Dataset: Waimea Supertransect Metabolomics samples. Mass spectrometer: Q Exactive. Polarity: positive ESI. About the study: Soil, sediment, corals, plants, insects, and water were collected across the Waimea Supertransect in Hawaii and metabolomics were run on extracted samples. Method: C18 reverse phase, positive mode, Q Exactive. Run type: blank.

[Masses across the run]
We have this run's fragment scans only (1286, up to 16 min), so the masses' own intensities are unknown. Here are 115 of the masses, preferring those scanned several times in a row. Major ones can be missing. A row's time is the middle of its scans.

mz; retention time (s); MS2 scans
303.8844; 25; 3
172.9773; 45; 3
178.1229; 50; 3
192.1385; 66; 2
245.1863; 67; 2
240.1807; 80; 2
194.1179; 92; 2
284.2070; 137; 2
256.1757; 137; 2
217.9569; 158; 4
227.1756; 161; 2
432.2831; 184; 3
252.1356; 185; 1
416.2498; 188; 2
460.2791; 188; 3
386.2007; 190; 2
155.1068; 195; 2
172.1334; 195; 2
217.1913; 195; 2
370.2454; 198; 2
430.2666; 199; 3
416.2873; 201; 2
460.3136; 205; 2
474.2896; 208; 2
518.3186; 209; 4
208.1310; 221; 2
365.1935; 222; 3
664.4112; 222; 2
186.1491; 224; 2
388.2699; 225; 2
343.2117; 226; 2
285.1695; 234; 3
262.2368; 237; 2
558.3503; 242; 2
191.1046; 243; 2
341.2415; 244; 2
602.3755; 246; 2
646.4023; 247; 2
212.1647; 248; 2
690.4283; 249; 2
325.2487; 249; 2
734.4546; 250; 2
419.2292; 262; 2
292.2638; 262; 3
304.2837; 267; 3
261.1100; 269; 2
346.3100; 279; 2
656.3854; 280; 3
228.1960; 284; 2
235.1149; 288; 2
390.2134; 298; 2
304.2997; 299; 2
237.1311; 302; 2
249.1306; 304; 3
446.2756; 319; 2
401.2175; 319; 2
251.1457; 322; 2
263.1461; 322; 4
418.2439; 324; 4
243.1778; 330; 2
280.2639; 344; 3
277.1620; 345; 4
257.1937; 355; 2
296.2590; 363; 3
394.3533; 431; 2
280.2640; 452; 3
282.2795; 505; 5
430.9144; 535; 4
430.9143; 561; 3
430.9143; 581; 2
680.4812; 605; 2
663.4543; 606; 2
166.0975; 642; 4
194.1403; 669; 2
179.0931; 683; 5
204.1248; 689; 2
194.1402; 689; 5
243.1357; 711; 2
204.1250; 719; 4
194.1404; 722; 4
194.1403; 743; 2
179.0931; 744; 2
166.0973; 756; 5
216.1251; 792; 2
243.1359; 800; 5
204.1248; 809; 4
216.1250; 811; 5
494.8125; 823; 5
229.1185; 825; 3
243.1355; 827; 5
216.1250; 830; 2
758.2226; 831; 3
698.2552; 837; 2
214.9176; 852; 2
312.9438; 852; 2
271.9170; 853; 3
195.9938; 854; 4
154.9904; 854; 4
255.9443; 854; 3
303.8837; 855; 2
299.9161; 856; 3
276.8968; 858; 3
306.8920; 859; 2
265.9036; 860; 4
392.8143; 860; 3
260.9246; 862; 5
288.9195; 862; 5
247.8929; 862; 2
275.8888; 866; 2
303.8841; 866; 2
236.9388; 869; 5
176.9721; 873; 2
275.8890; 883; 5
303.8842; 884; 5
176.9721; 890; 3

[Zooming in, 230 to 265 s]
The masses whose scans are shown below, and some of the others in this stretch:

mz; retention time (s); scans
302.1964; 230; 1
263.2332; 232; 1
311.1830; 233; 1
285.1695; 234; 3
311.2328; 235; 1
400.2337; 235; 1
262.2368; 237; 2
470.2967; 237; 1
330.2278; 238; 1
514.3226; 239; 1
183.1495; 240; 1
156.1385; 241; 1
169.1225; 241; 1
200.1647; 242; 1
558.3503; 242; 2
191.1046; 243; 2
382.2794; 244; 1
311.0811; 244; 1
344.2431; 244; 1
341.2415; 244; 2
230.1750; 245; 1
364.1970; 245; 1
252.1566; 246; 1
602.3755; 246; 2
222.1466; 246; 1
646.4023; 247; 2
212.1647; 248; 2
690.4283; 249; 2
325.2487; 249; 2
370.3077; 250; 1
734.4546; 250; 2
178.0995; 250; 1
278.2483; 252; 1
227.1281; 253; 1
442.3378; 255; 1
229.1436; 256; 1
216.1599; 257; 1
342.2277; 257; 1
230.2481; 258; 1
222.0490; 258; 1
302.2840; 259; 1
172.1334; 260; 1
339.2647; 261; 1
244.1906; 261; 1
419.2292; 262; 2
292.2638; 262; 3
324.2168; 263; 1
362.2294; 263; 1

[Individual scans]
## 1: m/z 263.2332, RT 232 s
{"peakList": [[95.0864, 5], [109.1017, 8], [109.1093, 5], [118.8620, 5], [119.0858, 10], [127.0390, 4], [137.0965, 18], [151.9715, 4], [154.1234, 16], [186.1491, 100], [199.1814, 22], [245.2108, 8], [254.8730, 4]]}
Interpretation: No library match. Ranked ion formulas (unconfirmed): C13H31N2O3+ 0.44.

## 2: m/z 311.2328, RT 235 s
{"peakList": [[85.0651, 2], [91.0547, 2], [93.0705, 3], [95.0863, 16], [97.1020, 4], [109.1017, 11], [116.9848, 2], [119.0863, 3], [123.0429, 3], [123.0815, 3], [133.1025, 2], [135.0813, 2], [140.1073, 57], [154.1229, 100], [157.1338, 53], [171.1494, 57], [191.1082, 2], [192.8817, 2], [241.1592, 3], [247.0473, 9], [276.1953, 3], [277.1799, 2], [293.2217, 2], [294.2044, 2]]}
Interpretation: Composition C17H31N2O3+; not identified further. Confidence 0.94.
Peak formulas, by exact mass: m/z 95.0863 C7H11+ | m/z 97.1020 C7H13+ | m/z 109.1017 C8H13+ | m/z 140.1073 C8H14NO+ | m/z 154.1229 C9H16NO+ | m/z 157.1338 C8H17N2O+ | m/z 171.1494 C9H19N2O+

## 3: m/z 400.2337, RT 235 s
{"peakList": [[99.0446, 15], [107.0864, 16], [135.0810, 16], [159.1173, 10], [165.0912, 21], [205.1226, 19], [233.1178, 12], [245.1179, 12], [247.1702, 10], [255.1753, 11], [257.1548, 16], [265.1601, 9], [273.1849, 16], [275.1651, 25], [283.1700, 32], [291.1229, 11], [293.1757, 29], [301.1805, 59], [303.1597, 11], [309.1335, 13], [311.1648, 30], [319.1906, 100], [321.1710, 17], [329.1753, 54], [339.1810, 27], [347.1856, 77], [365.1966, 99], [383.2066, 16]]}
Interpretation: Ion C20H34NO7+, likely [M+NH4]+ of C20H30O7; structure open. Confidence 0.94.
Peak formulas, by exact mass: m/z 99.0446 C5H7O2+ | m/z 107.0864 C8H11+ | m/z 135.0810 C9H11O+ | m/z 159.1173 C12H15+ | m/z 165.0912 C10H13O2+ | m/z 205.1226 C13H17O2+ | m/z 247.1702 C16H23O2+ | m/z 255.1753 C18H23O+ | m/z 257.1548 C17H21O2+ | m/z 265.1601 C19H21O+ | m/z 275.1651 C17H23O3+ | m/z 283.1700 C19H23O2+ | m/z 293.1757 C17H25O4+ | m/z 301.1805 C19H25O3+ | m/z 303.1597 C18H23O4+ | m/z 311.1648 C20H23O3+ | m/z 319.1906 C19H27O4+ | m/z 321.1710 C18H25O5+ | m/z 329.1753 C20H25O4+ | m/z 339.1810 C18H27O6+ loss of C2H7NO | m/z 347.1856 C20H27O5+ loss of 2 H2O + NH3 | m/z 365.1966 C20H29O6+ loss of H2O + NH3 | m/z 383.2066 C20H31O7+ loss of NH3

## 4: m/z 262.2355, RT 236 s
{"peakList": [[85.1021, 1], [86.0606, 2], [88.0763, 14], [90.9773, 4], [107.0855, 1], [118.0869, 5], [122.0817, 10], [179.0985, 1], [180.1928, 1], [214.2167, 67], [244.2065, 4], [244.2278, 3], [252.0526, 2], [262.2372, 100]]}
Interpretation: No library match. No confident formula.

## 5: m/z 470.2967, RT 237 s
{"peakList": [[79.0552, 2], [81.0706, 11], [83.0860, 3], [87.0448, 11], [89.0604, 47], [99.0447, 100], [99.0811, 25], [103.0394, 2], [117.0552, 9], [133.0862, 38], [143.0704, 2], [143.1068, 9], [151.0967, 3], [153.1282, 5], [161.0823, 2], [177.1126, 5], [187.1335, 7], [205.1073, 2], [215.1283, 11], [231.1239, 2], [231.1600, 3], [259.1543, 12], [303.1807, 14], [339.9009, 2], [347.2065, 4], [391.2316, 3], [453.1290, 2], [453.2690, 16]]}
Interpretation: Ion C21H44NO10+, likely [M+NH4]+ of C21H40O10; structure open. Confidence 0.96.
Peak formulas, by exact mass: m/z 81.0706 C6H9+ | m/z 87.0448 C4H7O2+ | m/z 89.0604 C4H9O2+ | m/z 99.0447 C5H7O2+ | m/z 99.0811 C6H11O+ | m/z 117.0552 C5H9O3+ | m/z 133.0862 C6H13O3+ | m/z 143.1068 C8H15O2+ | m/z 153.1282 C10H17O+ | m/z 177.1126 C8H17O4+ | m/z 187.1335 C10H19O3+ | m/z 215.1283 C11H19O4+

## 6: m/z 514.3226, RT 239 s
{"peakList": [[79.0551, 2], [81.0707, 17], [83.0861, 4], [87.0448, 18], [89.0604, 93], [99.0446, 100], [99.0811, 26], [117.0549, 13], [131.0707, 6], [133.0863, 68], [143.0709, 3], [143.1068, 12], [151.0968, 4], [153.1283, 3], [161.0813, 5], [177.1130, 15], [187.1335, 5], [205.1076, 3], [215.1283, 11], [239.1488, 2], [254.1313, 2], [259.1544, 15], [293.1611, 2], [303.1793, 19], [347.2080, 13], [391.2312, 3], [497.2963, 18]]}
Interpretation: Ion C23H48NO11+, likely [M+NH4]+ of C23H44O11; structure open. Confidence 0.96.
Peak formulas, by exact mass: m/z 81.0707 C6H9+ | m/z 83.0861 C6H11+ | m/z 87.0448 C4H7O2+ | m/z 89.0604 C4H9O2+ | m/z 99.0446 C5H7O2+ | m/z 99.0811 C6H11O+ | m/z 117.0549 C5H9O3+ | m/z 131.0707 C6H11O3+ | m/z 133.0863 C6H13O3+ | m/z 143.1068 C8H15O2+ | m/z 151.0968 C6H15O4+ | m/z 161.0813 C7H13O4+ | m/z 177.1130 C8H17O4+ | m/z 187.1335 C10H19O3+ | m/z 215.1283 C11H19O4+ | m/z 259.1544 C13H23O5+ | m/z 497.2963 C23H45O11+ loss of NH3

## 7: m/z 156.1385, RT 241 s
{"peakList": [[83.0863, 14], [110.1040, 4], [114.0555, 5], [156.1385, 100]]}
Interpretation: Composition C9H18NO+; not identified further. Confidence 0.98.
Peak formulas, by exact mass: m/z 83.0863 C6H11+ loss of C3H7NO | m/z 156.1385 C9H18NO+ precursor

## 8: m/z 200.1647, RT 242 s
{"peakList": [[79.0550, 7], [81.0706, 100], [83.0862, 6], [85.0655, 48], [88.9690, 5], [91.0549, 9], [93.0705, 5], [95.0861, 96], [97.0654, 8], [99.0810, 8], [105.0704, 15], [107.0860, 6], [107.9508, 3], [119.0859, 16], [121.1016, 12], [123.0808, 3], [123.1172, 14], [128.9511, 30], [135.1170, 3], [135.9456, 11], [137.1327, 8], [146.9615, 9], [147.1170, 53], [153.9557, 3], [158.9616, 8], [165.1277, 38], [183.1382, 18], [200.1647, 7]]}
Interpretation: Composition C11H22NO2+; not identified further. Confidence 0.96.
Peak formulas, by exact mass: m/z 79.0550 C6H7+ | m/z 81.0706 C6H9+ | m/z 83.0862 C6H11+ | m/z 85.0655 C5H9O+ | m/z 91.0549 C7H7+ | m/z 93.0705 C7H9+ | m/z 95.0861 C7H11+ | m/z 97.0654 C6H9O+ | m/z 99.0810 C6H11O+ | m/z 105.0704 C8H9+ | m/z 107.0860 C8H11+ | m/z 119.0859 C9H11+ | m/z 121.1016 C9H13+ | m/z 123.1172 C9H15+ loss of C2H7NO2 | m/z 137.1327 C10H17+ loss of CH5NO2 | m/z 147.1170 C11H15+ loss of 2 H2O + NH3 | m/z 165.1277 C11H17O+ loss of H2O + NH3 | m/z 183.1382 C11H19O2+ loss of NH3 | m/z 200.1647 C11H22NO2+ precursor

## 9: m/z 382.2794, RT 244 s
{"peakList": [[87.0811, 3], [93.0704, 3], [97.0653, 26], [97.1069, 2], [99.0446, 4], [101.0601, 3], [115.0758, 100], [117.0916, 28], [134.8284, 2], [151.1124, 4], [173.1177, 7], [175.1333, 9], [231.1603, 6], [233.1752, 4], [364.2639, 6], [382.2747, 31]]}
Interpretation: Ion C18H40NO7+, likely [M+NH4]+ of C18H36O7; structure open. Confidence 0.98. Class: Organooxygen compounds.
Ranked candidates for C18H36O7 [M+NH4]+: CC(O)COC(C)COC(C)COC(C)COC(C)COCC1CO1 (in silico), p=0.07 | CC(O)COC(C)COCC(C)OCC(C)OCC1COC(C)(C)O1, p=0.04 | CC(=O)COCC(C)OCC(C)OCC(C)OCC(C)OCC(C)O (in silico), p=0.03 | other, p=0.86
Peak formulas, by exact mass: m/z 97.0653 C6H9O+ | m/z 115.0758 C6H11O2+ | m/z 117.0916 C6H13O2+ | m/z 173.1177 C9H17O3+ | m/z 175.1333 C9H19O3+ | m/z 233.1752 C12H25O4+

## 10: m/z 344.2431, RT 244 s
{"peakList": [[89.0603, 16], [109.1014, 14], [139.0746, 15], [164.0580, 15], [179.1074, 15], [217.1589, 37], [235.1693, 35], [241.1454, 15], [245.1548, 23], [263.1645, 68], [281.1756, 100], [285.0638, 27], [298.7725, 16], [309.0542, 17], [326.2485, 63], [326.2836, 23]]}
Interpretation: Tentative composition C18H34NO5+. Confidence 0.80.
Peak formulas, by exact mass: m/z 109.1014 C8H13+ | m/z 179.1074 C11H15O2+ | m/z 217.1589 C15H21O+ | m/z 241.1454 C13H21O4+ | m/z 245.1548 C16H21O2+ | m/z 263.1645 C16H23O3+ | m/z 281.1756 C16H25O4+

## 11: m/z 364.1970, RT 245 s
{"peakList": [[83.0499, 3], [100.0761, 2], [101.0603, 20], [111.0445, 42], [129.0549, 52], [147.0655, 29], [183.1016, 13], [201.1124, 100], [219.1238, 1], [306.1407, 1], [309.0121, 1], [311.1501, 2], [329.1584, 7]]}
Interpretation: Tentatively 6-[4-(5-carboxypentanoyloxy)butoxy]-6-oxohexanoic acid, O=C(O)CCCCC(=O)OCCCCOC(=O)CCCCC(=O)O (C16H26O8, [M+NH4]+). Confidence 0.63.
Ranked candidates for C16H26O8 [M+NH4]+: 6-[4-(5-carboxypentanoyloxy)butoxy]-6-oxohexanoic acid, O=C(O)CCCCC(=O)OCCCCOC(=O)CCCCC(=O)O, p=0.63 | 6-[3-(5-carboxypentanoyloxy)butoxy]-6-oxohexanoic acid, CC(CCOC(=O)CCCCC(=O)O)OC(=O)CCCCC(=O)O, p=0.15 | other, p=0.22
Peak formulas, by exact mass: m/z 101.0603 C5H9O2+ | m/z 111.0445 C6H7O2+ | m/z 129.0549 C6H9O3+ | m/z 147.0655 C6H11O4+ | m/z 183.1016 C10H15O3+ | m/z 201.1124 C10H17O4+

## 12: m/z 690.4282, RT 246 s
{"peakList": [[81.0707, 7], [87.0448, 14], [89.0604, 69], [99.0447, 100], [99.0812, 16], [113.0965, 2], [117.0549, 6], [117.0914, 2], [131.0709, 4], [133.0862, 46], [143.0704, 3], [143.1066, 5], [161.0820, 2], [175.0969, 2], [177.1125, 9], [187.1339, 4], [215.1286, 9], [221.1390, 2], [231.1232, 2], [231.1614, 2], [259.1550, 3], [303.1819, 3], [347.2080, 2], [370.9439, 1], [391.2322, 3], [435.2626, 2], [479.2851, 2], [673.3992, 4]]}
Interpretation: Ion C31H64NO15+, likely [M+NH4]+ of C31H60O15; structure open. Confidence 0.99. Class: Organooxygen compounds.
Ranked candidates for C31H60O15 [M+NH4]+: C#CCOCCOCCOCCOCCOCCOCCOCCOCCOCCOCCOCCOCCOCCOCCO, p=0.19 | C=CC(=O)OCCOCCOCCOCCOCCOCCOCCOCCOCCOCCOCCOCCOCCOCC, p=0.06 | other, p=0.75
Peak formulas, by exact mass: m/z 81.0707 C6H9+ | m/z 87.0448 C4H7O2+ | m/z 89.0604 C4H9O2+ | m/z 99.0447 C5H7O2+ | m/z 99.0812 C6H11O+ | m/z 117.0549 C5H9O3+ | m/z 133.0862 C6H13O3+ | m/z 143.1066 C8H15O2+ | m/z 177.1125 C8H17O4+ | m/z 215.1286 C11H19O4+

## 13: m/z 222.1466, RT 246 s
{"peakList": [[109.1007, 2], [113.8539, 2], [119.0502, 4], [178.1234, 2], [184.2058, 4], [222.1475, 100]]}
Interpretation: Composition C11H21NNaO2+; not identified further. This ion alone may not settle the call.

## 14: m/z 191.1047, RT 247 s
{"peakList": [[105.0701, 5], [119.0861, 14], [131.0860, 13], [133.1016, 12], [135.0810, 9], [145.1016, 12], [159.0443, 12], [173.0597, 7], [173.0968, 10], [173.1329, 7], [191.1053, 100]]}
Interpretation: Ion C10H16NaO2+, likely [M+Na]+ of C10H16O2; structure open. Confidence 0.74.
Ranked candidates for C10H16O2 [M+Na]+: 4,5-Epoxy-(E)-2-decenal, CCCCCC1OC1C=CC=O, p=0.11 | other, p=0.89
Peak formulas, by exact mass: m/z 105.0701 C8H9+ | m/z 119.0861 C9H11+ | m/z 131.0860 C10H11+ | m/z 133.1016 C10H13+ | m/z 135.0810 C9H11O+ | m/z 191.1053 C10H16NaO2+ precursor

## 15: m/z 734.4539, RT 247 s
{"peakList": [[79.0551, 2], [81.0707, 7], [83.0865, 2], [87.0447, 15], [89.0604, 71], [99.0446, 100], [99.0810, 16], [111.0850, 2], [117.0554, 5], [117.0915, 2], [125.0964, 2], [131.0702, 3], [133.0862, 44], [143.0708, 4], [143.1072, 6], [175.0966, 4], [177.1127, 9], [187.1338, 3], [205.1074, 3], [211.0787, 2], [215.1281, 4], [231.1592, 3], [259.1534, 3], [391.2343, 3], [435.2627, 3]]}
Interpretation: Ion C33H68NO16+, likely [M+NH4]+ of C33H64O16; structure open. Confidence 0.97.
Peak formulas, by exact mass: m/z 81.0707 C6H9+ | m/z 87.0447 C4H7O2+ | m/z 89.0604 C4H9O2+ | m/z 99.0446 C5H7O2+ | m/z 99.0810 C6H11O+ | m/z 117.0554 C5H9O3+ | m/z 133.0862 C6H13O3+ | m/z 143.1072 C8H15O2+ | m/z 175.0966 C8H15O4+ | m/z 177.1127 C8H17O4+

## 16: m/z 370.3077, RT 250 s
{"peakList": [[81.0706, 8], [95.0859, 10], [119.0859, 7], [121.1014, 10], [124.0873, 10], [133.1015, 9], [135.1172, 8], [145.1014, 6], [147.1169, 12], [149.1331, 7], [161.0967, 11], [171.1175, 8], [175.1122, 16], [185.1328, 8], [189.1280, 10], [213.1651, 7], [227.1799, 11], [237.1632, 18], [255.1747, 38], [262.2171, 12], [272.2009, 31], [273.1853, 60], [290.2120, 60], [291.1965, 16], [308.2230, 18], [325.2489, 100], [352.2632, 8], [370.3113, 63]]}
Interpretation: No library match. No confident formula. Fragments with one fitting formula: 149.1331 C11H17+, 147.1169 C11H15+, 145.1014 C11H13+, 135.1172 C10H15+, 133.1015 C10H13+, 124.0873 C6H10N3+, 121.1014 C9H13+, 119.0859 C9H11+, 95.0859 C7H11+, 81.0706 C6H9+.

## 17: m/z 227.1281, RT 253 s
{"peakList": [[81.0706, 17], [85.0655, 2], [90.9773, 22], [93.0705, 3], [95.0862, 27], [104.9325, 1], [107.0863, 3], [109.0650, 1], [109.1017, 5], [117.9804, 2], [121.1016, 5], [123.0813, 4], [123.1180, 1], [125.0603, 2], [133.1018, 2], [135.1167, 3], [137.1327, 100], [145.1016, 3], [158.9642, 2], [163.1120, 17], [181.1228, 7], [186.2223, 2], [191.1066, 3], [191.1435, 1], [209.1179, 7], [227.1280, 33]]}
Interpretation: Ion C12H19O4+, likely [M+H]+ of C12H18O4; structure open. Confidence 0.92.
Peak formulas, by exact mass: m/z 81.0706 C6H9+ | m/z 95.0862 C7H11+ | m/z 109.1017 C8H13+ | m/z 121.1016 C9H13+ | m/z 137.1327 C10H17+ loss of C2H2O4 | m/z 163.1120 C11H15O+ loss of CH2O2 + H2O | m/z 181.1228 C11H17O2+ loss of CH2O2 | m/z 209.1179 C12H17O3+ loss of H2O | m/z 227.1280 C12H19O4+ precursor

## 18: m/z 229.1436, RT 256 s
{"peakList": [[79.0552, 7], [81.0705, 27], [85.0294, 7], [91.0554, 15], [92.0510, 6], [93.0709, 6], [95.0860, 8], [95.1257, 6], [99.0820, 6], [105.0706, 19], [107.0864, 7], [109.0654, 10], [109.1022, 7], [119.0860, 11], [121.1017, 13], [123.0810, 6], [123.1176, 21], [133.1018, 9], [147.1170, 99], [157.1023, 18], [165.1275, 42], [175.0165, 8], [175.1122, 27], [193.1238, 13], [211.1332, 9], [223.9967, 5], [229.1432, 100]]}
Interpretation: Level 3: C12H20O4 | [M+H]+ | FA 12:2;O2 or isomer.
Peak formulas, by exact mass: m/z 79.0552 C6H7+ | m/z 81.0705 C6H9+ | m/z 91.0554 C7H7+ | m/z 93.0709 C7H9+ | m/z 95.0860 C7H11+ | m/z 105.0706 C8H9+ | m/z 107.0864 C8H11+ | m/z 109.0654 C7H9O+ | m/z 109.1022 C8H13+ | m/z 119.0860 C9H11+ | m/z 121.1017 C9H13+ | m/z 123.0810 C8H11O+ | m/z 123.1176 C9H15+ | m/z 133.1018 C10H13+ | m/z 147.1170 C11H15+ | m/z 157.1023 C12H13+ | m/z 165.1275 C11H17O+ loss of CH2O2 + H2O | m/z 175.1122 C12H15O+ loss of 3 H2O | m/z 193.1238 C12H17O2+ loss of 2 H2O | m/z 229.1432 C12H21O4+ precursor

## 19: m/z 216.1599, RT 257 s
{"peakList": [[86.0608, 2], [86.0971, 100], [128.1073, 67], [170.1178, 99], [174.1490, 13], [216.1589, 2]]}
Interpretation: Best structure, with high confidence: Ethyl 3-(N-butylacetamido)propionate, CCCCN(CCC(=O)OCC)C(C)=O (C11H21NO3, [M+H]+). Confidence 0.96.
Ranked candidates for C11H21NO3 [M+H]+: Ethyl 3-(N-butylacetamido)propionate, CCCCN(CCC(=O)OCC)C(C)=O, p=0.96 | other, p=0.04
Peak formulas, by exact mass: m/z 86.0971 C5H12N+ | m/z 128.1073 C7H14NO+ (piece *CN(CCCC)C(C)=O) | m/z 170.1178 C9H16NO2+ loss of C2H6O | m/z 174.1490 C9H20NO2+ loss of C2H2O | m/z 216.1589 C11H22NO3+ precursor

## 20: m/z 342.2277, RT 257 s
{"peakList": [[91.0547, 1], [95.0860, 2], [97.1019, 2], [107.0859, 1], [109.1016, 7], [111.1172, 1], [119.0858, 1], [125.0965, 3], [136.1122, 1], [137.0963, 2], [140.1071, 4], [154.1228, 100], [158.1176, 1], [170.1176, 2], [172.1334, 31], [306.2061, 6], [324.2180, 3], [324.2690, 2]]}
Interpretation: Ion C18H32NO5+, likely [M+H]+ of C18H31NO5; structure open. Confidence 0.98.
Ranked candidates for C18H31NO5 [M+H]+: O=C(O)CCCCCCCC(=O)NCC1(CC(=O)O)CCCCC1 (in silico), p=0.12 | other, p=0.88
Peak formulas, by exact mass: m/z 109.1016 C8H13+ | m/z 140.1071 C8H14NO+ | m/z 154.1228 C9H16NO+ | m/z 172.1334 C9H18NO2+

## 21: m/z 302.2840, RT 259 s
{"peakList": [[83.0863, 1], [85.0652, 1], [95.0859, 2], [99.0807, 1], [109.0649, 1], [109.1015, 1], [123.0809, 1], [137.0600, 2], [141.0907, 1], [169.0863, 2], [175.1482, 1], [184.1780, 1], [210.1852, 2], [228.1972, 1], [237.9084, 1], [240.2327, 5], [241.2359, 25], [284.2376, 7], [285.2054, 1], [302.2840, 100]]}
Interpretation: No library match. No confident formula. Fragments with one fitting formula: 109.1015 C8H13+, 95.0859 C7H11+.

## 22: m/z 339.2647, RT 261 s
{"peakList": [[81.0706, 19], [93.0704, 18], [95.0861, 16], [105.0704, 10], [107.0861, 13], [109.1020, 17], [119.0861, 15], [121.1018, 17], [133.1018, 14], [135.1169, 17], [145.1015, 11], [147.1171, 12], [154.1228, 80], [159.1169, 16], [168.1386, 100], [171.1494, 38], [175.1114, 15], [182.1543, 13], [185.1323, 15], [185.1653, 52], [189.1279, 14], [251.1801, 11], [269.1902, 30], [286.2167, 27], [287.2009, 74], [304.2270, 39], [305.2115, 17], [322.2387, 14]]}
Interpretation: Tentative composition C19H35N2O3+. This ion alone may not settle the call. Confidence 0.78.
Peak formulas, by exact mass: m/z 81.0706 C6H9+ | m/z 93.0704 C7H9+ | m/z 95.0861 C7H11+ | m/z 105.0704 C8H9+ | m/z 107.0861 C8H11+ | m/z 109.1020 C8H13+ | m/z 119.0861 C9H11+ | m/z 121.1018 C9H13+ | m/z 133.1018 C10H13+ | m/z 135.1169 C10H15+ | m/z 145.1015 C11H13+ | m/z 147.1171 C11H15+ | m/z 154.1228 C9H16NO+ | m/z 159.1169 C12H15+ | m/z 168.1386 C10H18NO+ | m/z 171.1494 C9H19N2O+ | m/z 182.1543 C11H20NO+ | m/z 185.1653 C10H21N2O+ | m/z 286.2167 C19H28NO+ loss of 2 H2O + NH3 | m/z 322.2387 C19H32NO3+ loss of NH3

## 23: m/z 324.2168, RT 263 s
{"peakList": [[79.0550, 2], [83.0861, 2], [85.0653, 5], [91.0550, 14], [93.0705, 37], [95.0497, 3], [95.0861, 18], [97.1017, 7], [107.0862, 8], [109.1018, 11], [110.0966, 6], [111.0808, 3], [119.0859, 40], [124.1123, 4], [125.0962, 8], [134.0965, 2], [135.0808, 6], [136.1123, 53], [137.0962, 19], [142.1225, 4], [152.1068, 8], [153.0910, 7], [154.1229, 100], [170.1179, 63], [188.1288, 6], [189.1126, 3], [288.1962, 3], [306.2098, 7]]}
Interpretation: Composition C18H30NO4+; not identified further. Confidence 0.98.
Peak formulas, by exact mass: m/z 85.0653 C5H9O+ | m/z 91.0550 C7H7+ | m/z 93.0705 C7H9+ | m/z 95.0861 C7H11+ | m/z 97.1017 C7H13+ | m/z 107.0862 C8H11+ | m/z 109.1018 C8H13+ | m/z 110.0966 C7H12N+ | m/z 119.0859 C9H11+ | m/z 125.0962 C8H13O+ | m/z 135.0808 C9H11O+ | m/z 136.1123 C9H14N+ | m/z 137.0962 C9H13O+ | m/z 152.1068 C9H14NO+ | m/z 153.0910 C9H13O2+ | m/z 154.1229 C9H16NO+ | m/z 170.1179 C9H16NO2+ | m/z 188.1288 C9H18NO3+

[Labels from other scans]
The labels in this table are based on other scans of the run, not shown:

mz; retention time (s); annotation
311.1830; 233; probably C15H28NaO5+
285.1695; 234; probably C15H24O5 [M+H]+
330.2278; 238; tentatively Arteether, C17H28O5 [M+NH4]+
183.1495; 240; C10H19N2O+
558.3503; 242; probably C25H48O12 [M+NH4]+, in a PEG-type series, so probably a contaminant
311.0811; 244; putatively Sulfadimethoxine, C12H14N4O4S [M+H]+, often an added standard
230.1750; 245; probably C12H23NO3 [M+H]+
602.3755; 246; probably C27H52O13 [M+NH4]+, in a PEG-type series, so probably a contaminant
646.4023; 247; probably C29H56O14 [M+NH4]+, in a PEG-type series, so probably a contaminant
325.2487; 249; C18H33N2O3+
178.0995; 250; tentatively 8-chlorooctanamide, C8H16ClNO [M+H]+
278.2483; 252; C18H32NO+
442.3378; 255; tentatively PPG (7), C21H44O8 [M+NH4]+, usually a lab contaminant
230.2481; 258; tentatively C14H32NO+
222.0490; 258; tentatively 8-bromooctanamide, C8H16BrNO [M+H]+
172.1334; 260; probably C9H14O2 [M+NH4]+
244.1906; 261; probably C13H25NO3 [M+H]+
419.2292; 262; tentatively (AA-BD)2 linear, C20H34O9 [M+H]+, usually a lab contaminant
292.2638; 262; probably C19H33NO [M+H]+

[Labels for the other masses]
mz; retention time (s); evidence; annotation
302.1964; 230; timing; probably [M+NH4]+ of the molecule that gives 285.1695 (C15H24O5)
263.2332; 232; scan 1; not assigned
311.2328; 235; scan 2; C17H31N2O3+
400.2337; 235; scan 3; probably C20H30O7 [M+NH4]+
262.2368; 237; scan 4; not assigned
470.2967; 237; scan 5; probably C21H40O10 [M+NH4]+, in a PEG-type series, so probably a contaminant
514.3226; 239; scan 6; probably C23H44O11 [M+NH4]+, in a PEG-type series, so probably a contaminant
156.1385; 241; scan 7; C9H18NO+
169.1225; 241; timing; probably [M+H]+ of the molecule that gives 191.1046 (C10H16O2)
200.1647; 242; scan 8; C11H22NO2+
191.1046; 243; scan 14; probably C10H16O2 [M+Na]+
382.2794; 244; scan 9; probably C18H36O7 [M+NH4]+
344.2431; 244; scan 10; tentatively C18H34NO5+
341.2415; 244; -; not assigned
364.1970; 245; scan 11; tentatively 6-[4-(5-carboxypentanoyloxy)butoxy]-6-oxohexanoic acid, C16H26O8 [M+NH4]+, usually a lab contaminant
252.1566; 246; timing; probably [M+Na]+ of the molecule that gives 230.1750 (C12H23NO3)
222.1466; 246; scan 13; probably C11H21NNaO2+
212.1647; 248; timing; probably [M+H-H2O]+ of the molecule that gives 230.1750 (C12H23NO3)
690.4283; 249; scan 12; probably C31H60O15 [M+NH4]+, in a PEG-type series, so probably a contaminant
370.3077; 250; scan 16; not assigned
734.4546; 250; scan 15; probably C33H64O16 [M+NH4]+, in a PEG-type series, so probably a contaminant
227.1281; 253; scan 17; probably C12H18O4 [M+H]+
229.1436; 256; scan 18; tentatively FA 12:2;O2 or an isomer, C12H20O4 [M+H]+
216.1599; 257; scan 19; Ethyl 3-(N-butylacetamido)propionate, C11H21NO3 [M+H]+
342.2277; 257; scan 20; probably C18H31NO5 [M+H]+
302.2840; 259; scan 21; not assigned
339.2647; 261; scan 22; tentatively C19H35N2O3+
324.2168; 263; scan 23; C18H30NO4+
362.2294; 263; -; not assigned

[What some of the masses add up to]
- At 234 s, 2 masses probably come from one molecule, C15H24O5: 285.1695 [M+H]+ and 302.1964 [M+NH4]+.
- At 243 s, 2 masses probably come from one molecule, C10H16O2: 191.1046 [M+Na]+ and 169.1225 [M+H]+.
- At 245 s, 3 masses probably come from one molecule, C12H23NO3: 230.1750 [M+H]+, 252.1566 [M+Na]+ and 212.1647 [M+H-H2O]+.